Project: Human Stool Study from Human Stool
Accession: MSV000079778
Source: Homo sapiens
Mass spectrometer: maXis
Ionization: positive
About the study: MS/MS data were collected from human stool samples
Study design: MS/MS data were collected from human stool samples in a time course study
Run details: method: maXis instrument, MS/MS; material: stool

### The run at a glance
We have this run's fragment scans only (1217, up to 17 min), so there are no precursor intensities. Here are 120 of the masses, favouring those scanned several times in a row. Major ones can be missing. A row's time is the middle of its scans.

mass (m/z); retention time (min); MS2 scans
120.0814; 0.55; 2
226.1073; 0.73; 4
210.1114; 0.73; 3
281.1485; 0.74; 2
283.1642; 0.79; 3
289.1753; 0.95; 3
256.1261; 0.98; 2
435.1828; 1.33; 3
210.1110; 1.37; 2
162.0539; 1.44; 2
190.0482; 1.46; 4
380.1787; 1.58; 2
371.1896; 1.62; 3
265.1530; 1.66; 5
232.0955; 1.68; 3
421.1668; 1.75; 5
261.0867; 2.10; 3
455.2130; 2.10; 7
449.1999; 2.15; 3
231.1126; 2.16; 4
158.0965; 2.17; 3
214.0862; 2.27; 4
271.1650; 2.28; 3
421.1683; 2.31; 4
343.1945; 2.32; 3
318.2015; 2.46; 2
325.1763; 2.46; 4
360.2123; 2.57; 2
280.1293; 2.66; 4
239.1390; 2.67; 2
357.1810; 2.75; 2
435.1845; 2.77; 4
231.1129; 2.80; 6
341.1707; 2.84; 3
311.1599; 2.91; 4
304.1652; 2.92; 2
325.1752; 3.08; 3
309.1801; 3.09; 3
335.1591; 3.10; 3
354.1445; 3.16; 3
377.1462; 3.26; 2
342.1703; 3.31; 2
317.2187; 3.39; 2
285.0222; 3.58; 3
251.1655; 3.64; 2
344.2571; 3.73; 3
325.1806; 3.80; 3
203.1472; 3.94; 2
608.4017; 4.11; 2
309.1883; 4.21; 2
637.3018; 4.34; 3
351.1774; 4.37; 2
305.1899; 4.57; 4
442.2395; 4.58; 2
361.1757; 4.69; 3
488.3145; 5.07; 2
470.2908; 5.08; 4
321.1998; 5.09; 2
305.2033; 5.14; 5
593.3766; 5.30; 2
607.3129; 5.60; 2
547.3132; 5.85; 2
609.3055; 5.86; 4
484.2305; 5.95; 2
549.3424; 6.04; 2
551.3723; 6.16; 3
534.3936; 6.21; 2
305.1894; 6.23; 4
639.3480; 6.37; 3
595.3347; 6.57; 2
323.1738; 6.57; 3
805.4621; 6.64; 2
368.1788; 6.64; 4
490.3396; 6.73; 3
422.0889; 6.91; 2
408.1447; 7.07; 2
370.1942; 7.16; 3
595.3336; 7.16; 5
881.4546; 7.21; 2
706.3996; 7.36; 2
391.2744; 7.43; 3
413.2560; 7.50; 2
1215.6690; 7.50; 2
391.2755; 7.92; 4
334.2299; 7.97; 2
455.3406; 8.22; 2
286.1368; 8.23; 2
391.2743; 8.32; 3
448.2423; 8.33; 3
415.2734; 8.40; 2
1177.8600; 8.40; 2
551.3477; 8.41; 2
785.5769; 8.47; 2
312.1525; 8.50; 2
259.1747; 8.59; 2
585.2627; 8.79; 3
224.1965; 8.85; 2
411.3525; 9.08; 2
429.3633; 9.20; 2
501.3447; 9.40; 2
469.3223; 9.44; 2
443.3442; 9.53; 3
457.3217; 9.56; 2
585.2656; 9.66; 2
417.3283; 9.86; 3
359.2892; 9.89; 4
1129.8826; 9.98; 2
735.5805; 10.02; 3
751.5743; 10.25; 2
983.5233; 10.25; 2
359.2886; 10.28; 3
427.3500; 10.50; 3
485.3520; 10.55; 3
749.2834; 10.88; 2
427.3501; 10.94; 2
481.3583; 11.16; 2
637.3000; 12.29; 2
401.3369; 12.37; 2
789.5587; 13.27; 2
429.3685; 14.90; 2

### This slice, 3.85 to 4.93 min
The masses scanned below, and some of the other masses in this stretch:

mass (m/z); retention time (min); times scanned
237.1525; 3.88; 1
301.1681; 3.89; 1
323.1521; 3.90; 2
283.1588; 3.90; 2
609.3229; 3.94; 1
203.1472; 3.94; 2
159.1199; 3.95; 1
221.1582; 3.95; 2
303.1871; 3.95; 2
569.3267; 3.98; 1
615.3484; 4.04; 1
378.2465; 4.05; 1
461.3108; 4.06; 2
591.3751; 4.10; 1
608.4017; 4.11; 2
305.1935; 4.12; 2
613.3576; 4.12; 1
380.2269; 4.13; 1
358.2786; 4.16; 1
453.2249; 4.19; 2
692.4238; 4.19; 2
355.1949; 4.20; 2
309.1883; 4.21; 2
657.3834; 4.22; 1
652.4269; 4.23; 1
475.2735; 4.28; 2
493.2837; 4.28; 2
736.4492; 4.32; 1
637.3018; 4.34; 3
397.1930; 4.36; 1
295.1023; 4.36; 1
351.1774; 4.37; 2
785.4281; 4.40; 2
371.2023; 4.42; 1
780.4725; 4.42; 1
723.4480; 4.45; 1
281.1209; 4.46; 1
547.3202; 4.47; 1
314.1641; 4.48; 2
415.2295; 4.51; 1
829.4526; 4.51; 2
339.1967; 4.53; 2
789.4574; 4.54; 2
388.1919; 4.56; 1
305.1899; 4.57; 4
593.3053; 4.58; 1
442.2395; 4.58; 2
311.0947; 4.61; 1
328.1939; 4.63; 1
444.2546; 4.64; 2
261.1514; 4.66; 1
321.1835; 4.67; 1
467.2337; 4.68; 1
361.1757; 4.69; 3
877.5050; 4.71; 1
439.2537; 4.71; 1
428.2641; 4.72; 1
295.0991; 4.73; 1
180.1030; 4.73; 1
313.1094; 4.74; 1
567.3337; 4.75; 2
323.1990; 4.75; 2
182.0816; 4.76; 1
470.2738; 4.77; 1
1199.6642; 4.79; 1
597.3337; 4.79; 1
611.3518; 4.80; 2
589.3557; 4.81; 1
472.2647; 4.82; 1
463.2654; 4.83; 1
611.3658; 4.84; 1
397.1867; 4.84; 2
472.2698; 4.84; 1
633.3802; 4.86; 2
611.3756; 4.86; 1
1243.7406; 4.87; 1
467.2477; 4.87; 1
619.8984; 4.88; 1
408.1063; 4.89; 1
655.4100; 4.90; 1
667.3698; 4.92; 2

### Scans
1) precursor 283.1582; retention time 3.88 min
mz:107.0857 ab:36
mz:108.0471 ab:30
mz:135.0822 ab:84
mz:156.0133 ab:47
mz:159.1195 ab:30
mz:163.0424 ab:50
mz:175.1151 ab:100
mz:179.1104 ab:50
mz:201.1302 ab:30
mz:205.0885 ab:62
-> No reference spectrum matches. No confident formula.

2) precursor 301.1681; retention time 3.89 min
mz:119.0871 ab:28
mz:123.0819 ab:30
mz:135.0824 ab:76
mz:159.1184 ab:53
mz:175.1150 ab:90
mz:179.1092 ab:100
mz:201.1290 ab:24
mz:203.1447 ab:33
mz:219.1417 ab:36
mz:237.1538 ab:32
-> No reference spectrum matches. No confident formula. Neutral losses: CH2O2 + H2O to 237.1538.

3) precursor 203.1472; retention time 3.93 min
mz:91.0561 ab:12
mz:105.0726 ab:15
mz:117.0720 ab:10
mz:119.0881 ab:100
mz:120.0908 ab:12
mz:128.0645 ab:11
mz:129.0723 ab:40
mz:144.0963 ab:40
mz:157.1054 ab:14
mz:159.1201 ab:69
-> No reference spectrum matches. Candidate ion formulas, none certain: C11H23OS+ 0.43. Neutral losses: C2H6O to 157.1054.

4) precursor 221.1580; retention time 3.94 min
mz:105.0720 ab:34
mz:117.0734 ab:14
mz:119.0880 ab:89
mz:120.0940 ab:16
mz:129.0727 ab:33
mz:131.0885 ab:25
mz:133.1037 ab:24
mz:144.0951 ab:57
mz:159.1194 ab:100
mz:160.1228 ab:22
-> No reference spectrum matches. Candidate ion formulas, none certain: C11H25O2S+ 0.20.

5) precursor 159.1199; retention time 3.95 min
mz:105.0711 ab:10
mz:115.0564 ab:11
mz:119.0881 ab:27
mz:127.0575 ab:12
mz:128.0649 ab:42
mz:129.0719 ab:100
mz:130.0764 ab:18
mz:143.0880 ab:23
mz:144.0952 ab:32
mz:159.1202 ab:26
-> Tentative composition C9H19S+. (p = 0.57).
Peaks: 115.0564: C6H11S+; 119.0881: C6H15S+; 129.0719: C7H13S+; 143.0880: C8H15S+; 159.1202: C9H19S+ (precursor)

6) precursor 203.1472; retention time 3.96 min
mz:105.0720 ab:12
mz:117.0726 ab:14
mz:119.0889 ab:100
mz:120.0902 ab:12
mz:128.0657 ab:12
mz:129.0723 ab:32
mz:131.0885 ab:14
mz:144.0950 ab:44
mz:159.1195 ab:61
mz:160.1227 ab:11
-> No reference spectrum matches. Candidate ion formulas, none certain: C11H23OS+ 0.60. The first would be C11H22OS as [M+H]+. Assuming C11H23OS+: assigned product ions: 159.1195 C9H19S+, 131.0885 C7H15S+, 129.0723 C7H13S+, 119.0889 C6H15S+, 117.0726 C6H13S+, 105.0720 C5H13S+.

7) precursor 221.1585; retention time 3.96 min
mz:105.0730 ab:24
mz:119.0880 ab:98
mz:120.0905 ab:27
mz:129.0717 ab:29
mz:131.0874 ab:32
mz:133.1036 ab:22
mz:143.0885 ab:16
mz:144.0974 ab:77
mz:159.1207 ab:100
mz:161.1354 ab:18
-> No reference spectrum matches. Candidate ion formulas, none certain: C11H25O2S+ 0.08.

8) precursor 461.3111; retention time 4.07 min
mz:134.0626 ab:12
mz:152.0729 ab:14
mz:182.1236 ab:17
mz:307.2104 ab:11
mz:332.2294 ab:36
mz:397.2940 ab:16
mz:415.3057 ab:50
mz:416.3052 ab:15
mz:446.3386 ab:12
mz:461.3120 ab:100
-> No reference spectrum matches. No confident formula. Neutral losses: CH2O2 to 415.3057, CH2O2 + H2O to 397.2940.

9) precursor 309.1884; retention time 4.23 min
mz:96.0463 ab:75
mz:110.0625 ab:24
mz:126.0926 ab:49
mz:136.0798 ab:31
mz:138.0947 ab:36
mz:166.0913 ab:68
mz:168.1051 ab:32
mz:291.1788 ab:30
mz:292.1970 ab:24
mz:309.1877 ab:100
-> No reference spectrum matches. No confident formula. Neutral losses: H2O to 291.1788.

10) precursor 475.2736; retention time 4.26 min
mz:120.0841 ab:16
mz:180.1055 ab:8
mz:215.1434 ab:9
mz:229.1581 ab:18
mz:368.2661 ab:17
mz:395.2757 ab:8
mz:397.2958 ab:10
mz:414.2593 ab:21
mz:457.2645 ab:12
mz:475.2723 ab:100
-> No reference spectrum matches. Candidate ion formulas, none certain: C25H39N4O3S+ 0.17. Neutral losses: H2O to 457.2645.

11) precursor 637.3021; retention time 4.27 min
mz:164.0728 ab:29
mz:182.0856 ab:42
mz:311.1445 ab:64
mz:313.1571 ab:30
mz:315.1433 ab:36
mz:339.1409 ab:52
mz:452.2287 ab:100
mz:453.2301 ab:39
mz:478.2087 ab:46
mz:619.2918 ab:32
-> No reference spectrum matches. No confident formula. Neutral losses: H2O to 619.2918.

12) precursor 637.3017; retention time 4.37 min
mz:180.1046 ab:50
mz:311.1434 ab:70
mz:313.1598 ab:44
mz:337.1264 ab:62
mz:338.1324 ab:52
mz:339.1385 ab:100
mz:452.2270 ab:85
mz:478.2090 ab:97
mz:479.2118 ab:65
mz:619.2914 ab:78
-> Level 4: C34H41FN4O7 | [M+H]+.
Peaks: 180.1046: C7H15FNO3+; 619.2914: C34H40FN4O6+

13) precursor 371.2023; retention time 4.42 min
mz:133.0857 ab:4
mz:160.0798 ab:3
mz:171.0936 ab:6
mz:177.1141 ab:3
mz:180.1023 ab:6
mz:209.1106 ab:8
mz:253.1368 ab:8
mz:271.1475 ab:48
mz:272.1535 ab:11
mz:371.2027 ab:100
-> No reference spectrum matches. Candidate ion formulas, none certain: C18H31N2O4S+ 0.11.

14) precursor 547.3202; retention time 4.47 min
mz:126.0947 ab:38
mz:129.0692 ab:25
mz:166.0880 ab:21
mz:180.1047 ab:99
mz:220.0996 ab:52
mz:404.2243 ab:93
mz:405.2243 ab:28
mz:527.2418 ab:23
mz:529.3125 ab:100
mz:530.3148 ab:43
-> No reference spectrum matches. Candidate ion formulas, none certain: C30H47N2O5S+ 0.23. Neutral losses: H2O to 529.3125.

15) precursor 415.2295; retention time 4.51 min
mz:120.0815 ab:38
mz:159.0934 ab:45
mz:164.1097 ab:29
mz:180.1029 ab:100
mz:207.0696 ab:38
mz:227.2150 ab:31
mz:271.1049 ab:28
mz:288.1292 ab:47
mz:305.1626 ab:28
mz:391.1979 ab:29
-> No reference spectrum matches. No confident formula.

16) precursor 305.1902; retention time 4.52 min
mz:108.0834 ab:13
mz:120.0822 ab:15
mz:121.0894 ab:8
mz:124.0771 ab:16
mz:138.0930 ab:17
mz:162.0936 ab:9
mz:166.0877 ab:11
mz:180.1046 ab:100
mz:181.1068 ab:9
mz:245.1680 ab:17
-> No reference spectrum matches. No confident formula. Neutral losses: C2H4O2 to 245.1680. By mass alone: 138.0930 C8H12NO+.

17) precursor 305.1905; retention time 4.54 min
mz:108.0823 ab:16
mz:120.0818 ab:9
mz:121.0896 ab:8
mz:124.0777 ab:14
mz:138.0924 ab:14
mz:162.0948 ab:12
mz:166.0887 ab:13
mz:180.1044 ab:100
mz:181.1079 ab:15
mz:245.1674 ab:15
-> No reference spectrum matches. No confident formula. Neutral losses: C2H4O2 to 245.1674. By mass alone: 108.0823 C7H10N+.

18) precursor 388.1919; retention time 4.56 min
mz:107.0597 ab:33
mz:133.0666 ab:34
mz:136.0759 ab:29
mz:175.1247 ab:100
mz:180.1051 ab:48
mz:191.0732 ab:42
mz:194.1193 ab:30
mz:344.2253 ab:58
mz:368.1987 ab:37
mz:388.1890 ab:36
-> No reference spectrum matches. No confident formula.

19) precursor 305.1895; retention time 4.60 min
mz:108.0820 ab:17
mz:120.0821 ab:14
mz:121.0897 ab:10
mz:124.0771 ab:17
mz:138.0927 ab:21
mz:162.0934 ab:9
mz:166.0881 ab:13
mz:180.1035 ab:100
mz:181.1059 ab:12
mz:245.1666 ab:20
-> Composition C17H25N2O3+; not identified further. (p = 0.98).
Peaks: 108.0820: C7H10N+; 120.0821: C8H10N+; 124.0771: C7H10NO+; 138.0927: C8H12NO+; 166.0881: C9H12NO2+; 180.1035: C10H14NO2+; 245.1666: C15H21N2O+

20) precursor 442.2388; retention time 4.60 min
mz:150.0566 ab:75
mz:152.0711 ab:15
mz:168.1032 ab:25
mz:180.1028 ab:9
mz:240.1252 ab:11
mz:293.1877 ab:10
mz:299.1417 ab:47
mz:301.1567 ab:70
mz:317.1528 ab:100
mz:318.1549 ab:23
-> Tentative composition C24H32N3O5+. This scan alone may not settle the call. (p = 0.76).
Peaks: 150.0566: C8H8NO2+; 152.0711: C8H10NO2+; 168.1032: C9H14NO2+; 180.1028: C10H14NO2+

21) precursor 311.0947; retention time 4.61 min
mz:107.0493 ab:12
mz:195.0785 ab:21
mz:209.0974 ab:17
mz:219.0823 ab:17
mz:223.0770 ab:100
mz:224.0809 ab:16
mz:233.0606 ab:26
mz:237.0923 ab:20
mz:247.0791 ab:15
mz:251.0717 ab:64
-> Composition C18H15O5+; not identified further. This scan alone may not settle the call. (p = 0.91).
Peaks: 107.0493: C7H7O+; 195.0785: C14H11O+; 209.0974: C15H13O+; 219.0823: C16H11O+; 223.0770: C15H11O2+; 233.0606: C16H9O2+; 237.0923: C16H13O2+; 251.0717: C16H11O3+

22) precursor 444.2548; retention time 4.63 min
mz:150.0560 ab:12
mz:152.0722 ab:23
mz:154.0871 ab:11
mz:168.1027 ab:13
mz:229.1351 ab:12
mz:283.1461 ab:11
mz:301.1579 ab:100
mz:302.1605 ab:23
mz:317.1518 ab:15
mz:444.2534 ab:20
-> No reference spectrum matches. Candidate ion formulas, none certain: C22H39NO6P+ 0.33.

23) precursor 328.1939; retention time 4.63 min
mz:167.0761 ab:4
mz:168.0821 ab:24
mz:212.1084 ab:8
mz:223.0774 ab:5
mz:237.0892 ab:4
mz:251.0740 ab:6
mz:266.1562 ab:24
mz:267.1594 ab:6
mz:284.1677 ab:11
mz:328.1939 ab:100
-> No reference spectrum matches. Candidate ion formulas, none certain: C20H26NO3+ 0.19.

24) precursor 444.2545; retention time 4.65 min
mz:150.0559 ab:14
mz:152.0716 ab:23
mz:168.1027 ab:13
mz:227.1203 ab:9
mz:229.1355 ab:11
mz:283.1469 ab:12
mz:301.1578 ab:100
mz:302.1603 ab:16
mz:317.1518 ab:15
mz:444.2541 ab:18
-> Likely formula C24H33N3O5 ([M+H]+, ion C24H34N3O5+). (p = 0.89). Likely class: Tetrapyrroles and derivatives.
Peaks: 150.0559: C8H8NO2+; 152.0716: C8H10NO2+; 168.1027: C9H14NO2+; 227.1203: C14H15N2O+; 229.1355: C14H17N2O+; 444.2541: C24H34N3O5+ (precursor)

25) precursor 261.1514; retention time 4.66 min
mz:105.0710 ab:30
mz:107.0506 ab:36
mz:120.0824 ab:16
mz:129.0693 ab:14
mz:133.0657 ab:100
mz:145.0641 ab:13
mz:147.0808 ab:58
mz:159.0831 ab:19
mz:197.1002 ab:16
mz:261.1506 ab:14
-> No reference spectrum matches. Candidate ion formulas, none certain: C13H25O3S+ 0.29; C16H21O3+ 0.22.

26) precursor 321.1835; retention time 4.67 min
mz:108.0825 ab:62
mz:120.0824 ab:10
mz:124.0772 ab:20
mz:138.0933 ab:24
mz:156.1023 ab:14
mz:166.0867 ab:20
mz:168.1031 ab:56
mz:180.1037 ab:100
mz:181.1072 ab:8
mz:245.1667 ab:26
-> Likely formula C17H24N2O4 ([M+H]+, ion C17H25N2O4+). This scan alone may not settle the call. (p = 0.72).
Peaks: 108.0825: C7H10N+; 120.0824: C8H10N+; 124.0772: C7H10NO+; 156.1023: C8H14NO2+; 166.0867: C9H12NO2+; 168.1031: C9H14NO2+; 180.1037: C10H14NO2+; 245.1667: C15H21N2O+

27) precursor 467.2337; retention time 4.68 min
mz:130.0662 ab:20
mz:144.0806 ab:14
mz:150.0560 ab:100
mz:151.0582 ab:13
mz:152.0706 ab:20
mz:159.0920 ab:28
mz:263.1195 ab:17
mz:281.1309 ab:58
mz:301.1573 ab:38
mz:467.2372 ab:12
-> Tentative composition C25H31N4O5+. (p = 0.62).
Peaks: 130.0662: C9H8N+; 144.0806: C10H10N+; 150.0560: C8H8NO2+; 152.0706: C8H10NO2+; 159.0920: C10H11N2+; 263.1195: C17H15N2O+

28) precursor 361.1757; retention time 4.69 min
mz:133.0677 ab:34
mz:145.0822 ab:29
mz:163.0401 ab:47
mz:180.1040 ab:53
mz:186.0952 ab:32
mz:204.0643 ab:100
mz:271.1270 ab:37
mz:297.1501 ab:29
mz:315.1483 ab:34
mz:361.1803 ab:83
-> Tentative composition C19H25N2O5+. The call may need more than this one scan. (p = 0.51).
Peaks: 163.0401: C9H7O3+; 180.1040: C10H14NO2+; 204.0643: C11H10NO3+; 271.1270: C12H19N2O5+

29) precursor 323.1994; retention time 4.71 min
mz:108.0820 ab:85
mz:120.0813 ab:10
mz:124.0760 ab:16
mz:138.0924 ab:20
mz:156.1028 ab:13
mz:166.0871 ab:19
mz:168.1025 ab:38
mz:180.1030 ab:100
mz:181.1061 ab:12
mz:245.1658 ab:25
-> Tentative composition C17H27N2O4+. (p = 0.64).
Peaks: 108.0820: C7H10N+; 120.0813: C8H10N+; 124.0760: C7H10NO+; 138.0924: C8H12NO+; 156.1028: C8H14NO2+; 166.0871: C9H12NO2+; 168.1025: C9H14NO2+; 180.1030: C10H14NO2+; 245.1658: C15H21N2O+

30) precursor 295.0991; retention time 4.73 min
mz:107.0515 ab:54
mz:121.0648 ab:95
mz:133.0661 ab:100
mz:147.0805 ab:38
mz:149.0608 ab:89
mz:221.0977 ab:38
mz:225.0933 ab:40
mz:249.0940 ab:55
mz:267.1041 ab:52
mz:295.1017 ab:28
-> Tentative composition C18H15O4+. This scan alone may not settle the call. (p = 0.75).
Peaks: 121.0648: C8H9O+; 133.0661: C9H9O+; 147.0805: C10H11O+; 149.0608: C9H9O2+; 221.0977: C16H13O+; 225.0933: C15H13O2+; 249.0940: C17H13O2+; 267.1041: C17H15O3+

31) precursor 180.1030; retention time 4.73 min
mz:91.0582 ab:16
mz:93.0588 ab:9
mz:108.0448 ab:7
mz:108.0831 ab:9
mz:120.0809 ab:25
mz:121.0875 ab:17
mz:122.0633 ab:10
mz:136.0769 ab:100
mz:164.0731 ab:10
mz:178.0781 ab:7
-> Likely formula C10H13NO2 ([M+H]+, ion C10H14NO2+). (p = 0.83).
Peaks: 108.0448: C6H6NO+; 120.0809: C8H10N+; 136.0769: C8H10NO+

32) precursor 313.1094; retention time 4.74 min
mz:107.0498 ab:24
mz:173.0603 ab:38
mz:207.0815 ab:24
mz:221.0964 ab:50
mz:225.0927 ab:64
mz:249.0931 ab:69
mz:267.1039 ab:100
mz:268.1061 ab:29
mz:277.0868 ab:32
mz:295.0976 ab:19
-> Likely formula C18H16O5 ([M+H]+, ion C18H17O5+). (p = 0.89).
Peaks: 107.0498: C7H7O+; 173.0603: C11H9O2+; 207.0815: C15H11O+; 221.0964: C16H13O+; 225.0927: C15H13O2+; 249.0931: C17H13O2+; 267.1039: C17H15O3+; 277.0868: C18H13O3+; 295.0976: C18H15O4+

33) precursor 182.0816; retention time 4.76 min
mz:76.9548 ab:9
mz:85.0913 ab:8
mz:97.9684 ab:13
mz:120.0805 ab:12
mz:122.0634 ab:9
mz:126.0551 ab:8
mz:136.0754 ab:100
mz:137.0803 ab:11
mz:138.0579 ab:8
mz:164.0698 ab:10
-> Likely formula C9H11NO3 ([M+H]+, ion C9H12NO3+). (p = 0.81).
Peaks: 120.0805: C8H10N+; 126.0551: C6H8NO2+; 136.0754: C8H10NO+; 164.0698: C9H10NO2+

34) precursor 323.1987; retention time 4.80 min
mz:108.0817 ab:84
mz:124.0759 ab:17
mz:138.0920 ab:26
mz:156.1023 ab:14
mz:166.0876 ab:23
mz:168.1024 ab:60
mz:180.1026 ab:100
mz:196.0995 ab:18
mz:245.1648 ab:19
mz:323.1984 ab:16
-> Tentative composition C17H27N2O4+. (p = 0.64).
Peaks: 108.0817: C7H10N+; 124.0759: C7H10NO+; 138.0920: C8H12NO+; 156.1023: C8H14NO2+; 166.0876: C9H12NO2+; 168.1024: C9H14NO2+; 180.1026: C10H14NO2+; 245.1648: C15H21N2O+; 323.1984: C17H27N2O4+ (precursor)

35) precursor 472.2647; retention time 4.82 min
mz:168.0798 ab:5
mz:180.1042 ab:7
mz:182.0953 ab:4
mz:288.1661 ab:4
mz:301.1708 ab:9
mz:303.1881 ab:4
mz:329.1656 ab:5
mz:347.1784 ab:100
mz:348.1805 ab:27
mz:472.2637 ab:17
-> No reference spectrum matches. Candidate ion formulas, none certain: C26H38N3O3S+ 0.10.

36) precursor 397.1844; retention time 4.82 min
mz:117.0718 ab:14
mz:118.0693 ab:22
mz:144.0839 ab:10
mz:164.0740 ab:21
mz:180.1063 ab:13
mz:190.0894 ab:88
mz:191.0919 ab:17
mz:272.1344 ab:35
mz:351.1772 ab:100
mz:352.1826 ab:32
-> Tentative composition C20H29O8+. The call may need more than this one scan. Much of the strong signal is not assigned to this ion.

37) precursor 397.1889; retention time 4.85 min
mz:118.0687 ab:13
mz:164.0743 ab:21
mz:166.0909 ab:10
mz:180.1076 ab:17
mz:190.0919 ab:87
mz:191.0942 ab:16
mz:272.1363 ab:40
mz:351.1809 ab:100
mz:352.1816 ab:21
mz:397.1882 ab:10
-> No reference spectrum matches. Candidate ion formulas, none certain: C18H29N4O4S+ 0.10. Neutral losses: CH2O2 to 351.1809.

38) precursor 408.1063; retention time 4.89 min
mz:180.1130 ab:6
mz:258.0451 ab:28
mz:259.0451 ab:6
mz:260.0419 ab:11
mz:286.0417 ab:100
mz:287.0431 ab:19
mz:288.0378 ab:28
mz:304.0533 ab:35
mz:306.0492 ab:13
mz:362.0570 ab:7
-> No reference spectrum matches. Candidate ion formulas, none certain: C14H22N3O9S+ 0.09.

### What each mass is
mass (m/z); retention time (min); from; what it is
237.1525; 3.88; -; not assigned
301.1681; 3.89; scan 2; not assigned
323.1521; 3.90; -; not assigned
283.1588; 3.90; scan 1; not assigned
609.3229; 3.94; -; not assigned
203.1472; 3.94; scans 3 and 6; not assigned
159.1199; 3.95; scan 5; tentatively C9H19S+
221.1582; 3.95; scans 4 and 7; not assigned
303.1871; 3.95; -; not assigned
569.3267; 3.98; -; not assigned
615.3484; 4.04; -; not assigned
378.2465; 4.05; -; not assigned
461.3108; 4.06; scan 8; not assigned
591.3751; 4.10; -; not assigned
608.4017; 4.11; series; probably an ethoxylated polymer, one of a series 44.026 Da apart in neutral mass
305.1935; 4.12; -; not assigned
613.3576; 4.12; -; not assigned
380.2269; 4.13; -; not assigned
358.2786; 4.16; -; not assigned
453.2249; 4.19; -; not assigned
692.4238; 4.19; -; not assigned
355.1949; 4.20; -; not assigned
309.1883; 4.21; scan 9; not assigned
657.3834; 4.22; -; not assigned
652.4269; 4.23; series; probably an ethoxylated polymer, one of a series 44.026 Da apart in neutral mass
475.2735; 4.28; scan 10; not assigned
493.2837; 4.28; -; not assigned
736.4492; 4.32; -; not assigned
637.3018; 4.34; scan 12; probably C34H41FN4O7 [M+H]+
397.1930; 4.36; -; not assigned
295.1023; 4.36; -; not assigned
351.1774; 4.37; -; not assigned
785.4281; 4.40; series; probably an ethoxylated polymer, one of a series 44.026 Da apart in neutral mass
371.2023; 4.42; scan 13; not assigned
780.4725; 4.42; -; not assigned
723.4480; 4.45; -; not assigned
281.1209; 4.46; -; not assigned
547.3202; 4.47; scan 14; not assigned
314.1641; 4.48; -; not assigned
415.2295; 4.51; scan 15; not assigned
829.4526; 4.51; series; probably an ethoxylated polymer, one of a series 44.026 Da apart in neutral mass
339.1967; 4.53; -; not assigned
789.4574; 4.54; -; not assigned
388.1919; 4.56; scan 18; not assigned
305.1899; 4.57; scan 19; C17H25N2O3+
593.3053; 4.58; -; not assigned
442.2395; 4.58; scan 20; tentatively C24H32N3O5+
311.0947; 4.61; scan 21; probably C18H15O5+
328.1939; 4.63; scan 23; not assigned
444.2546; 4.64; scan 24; probably C24H33N3O5 [M+H]+
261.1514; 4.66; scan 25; not assigned
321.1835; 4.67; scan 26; probably C17H24N2O4 [M+H]+
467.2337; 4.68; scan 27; tentatively C25H31N4O5+
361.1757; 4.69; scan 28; tentatively C19H25N2O5+
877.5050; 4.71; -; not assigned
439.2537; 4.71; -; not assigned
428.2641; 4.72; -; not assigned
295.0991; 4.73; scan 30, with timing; probably [M+H-H2O]+ of the molecule that gives 313.1094 (C18H16O5)
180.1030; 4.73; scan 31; probably C10H13NO2 [M+H]+
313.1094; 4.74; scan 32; probably C18H16O5 [M+H]+
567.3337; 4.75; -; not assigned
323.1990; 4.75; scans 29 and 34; tentatively C17H27N2O4+
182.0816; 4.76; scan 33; probably C9H11NO3 [M+H]+
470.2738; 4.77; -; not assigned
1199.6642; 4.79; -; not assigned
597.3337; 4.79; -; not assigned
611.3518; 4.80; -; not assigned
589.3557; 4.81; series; probably an ethoxylated polymer, one of a series 44.026 Da apart in neutral mass
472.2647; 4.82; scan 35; not assigned
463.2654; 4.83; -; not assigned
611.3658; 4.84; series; probably an ethoxylated polymer, one of a series 44.026 Da apart in neutral mass
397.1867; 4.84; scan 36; tentatively C20H29O8+ (the spectrum may be mixed)
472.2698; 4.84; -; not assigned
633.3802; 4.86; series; probably an ethoxylated polymer, one of a series 44.026 Da apart in neutral mass
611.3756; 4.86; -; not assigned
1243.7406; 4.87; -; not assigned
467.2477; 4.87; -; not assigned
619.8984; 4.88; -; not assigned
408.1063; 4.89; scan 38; not assigned
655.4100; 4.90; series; probably an ethoxylated polymer, one of a series 44.026 Da apart in neutral mass
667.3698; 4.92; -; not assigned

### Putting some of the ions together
- At 4.74 min, 2 masses probably come from one molecule, C18H16O5: 313.1094 [M+H]+ and 295.0991 [M+H-H2O]+.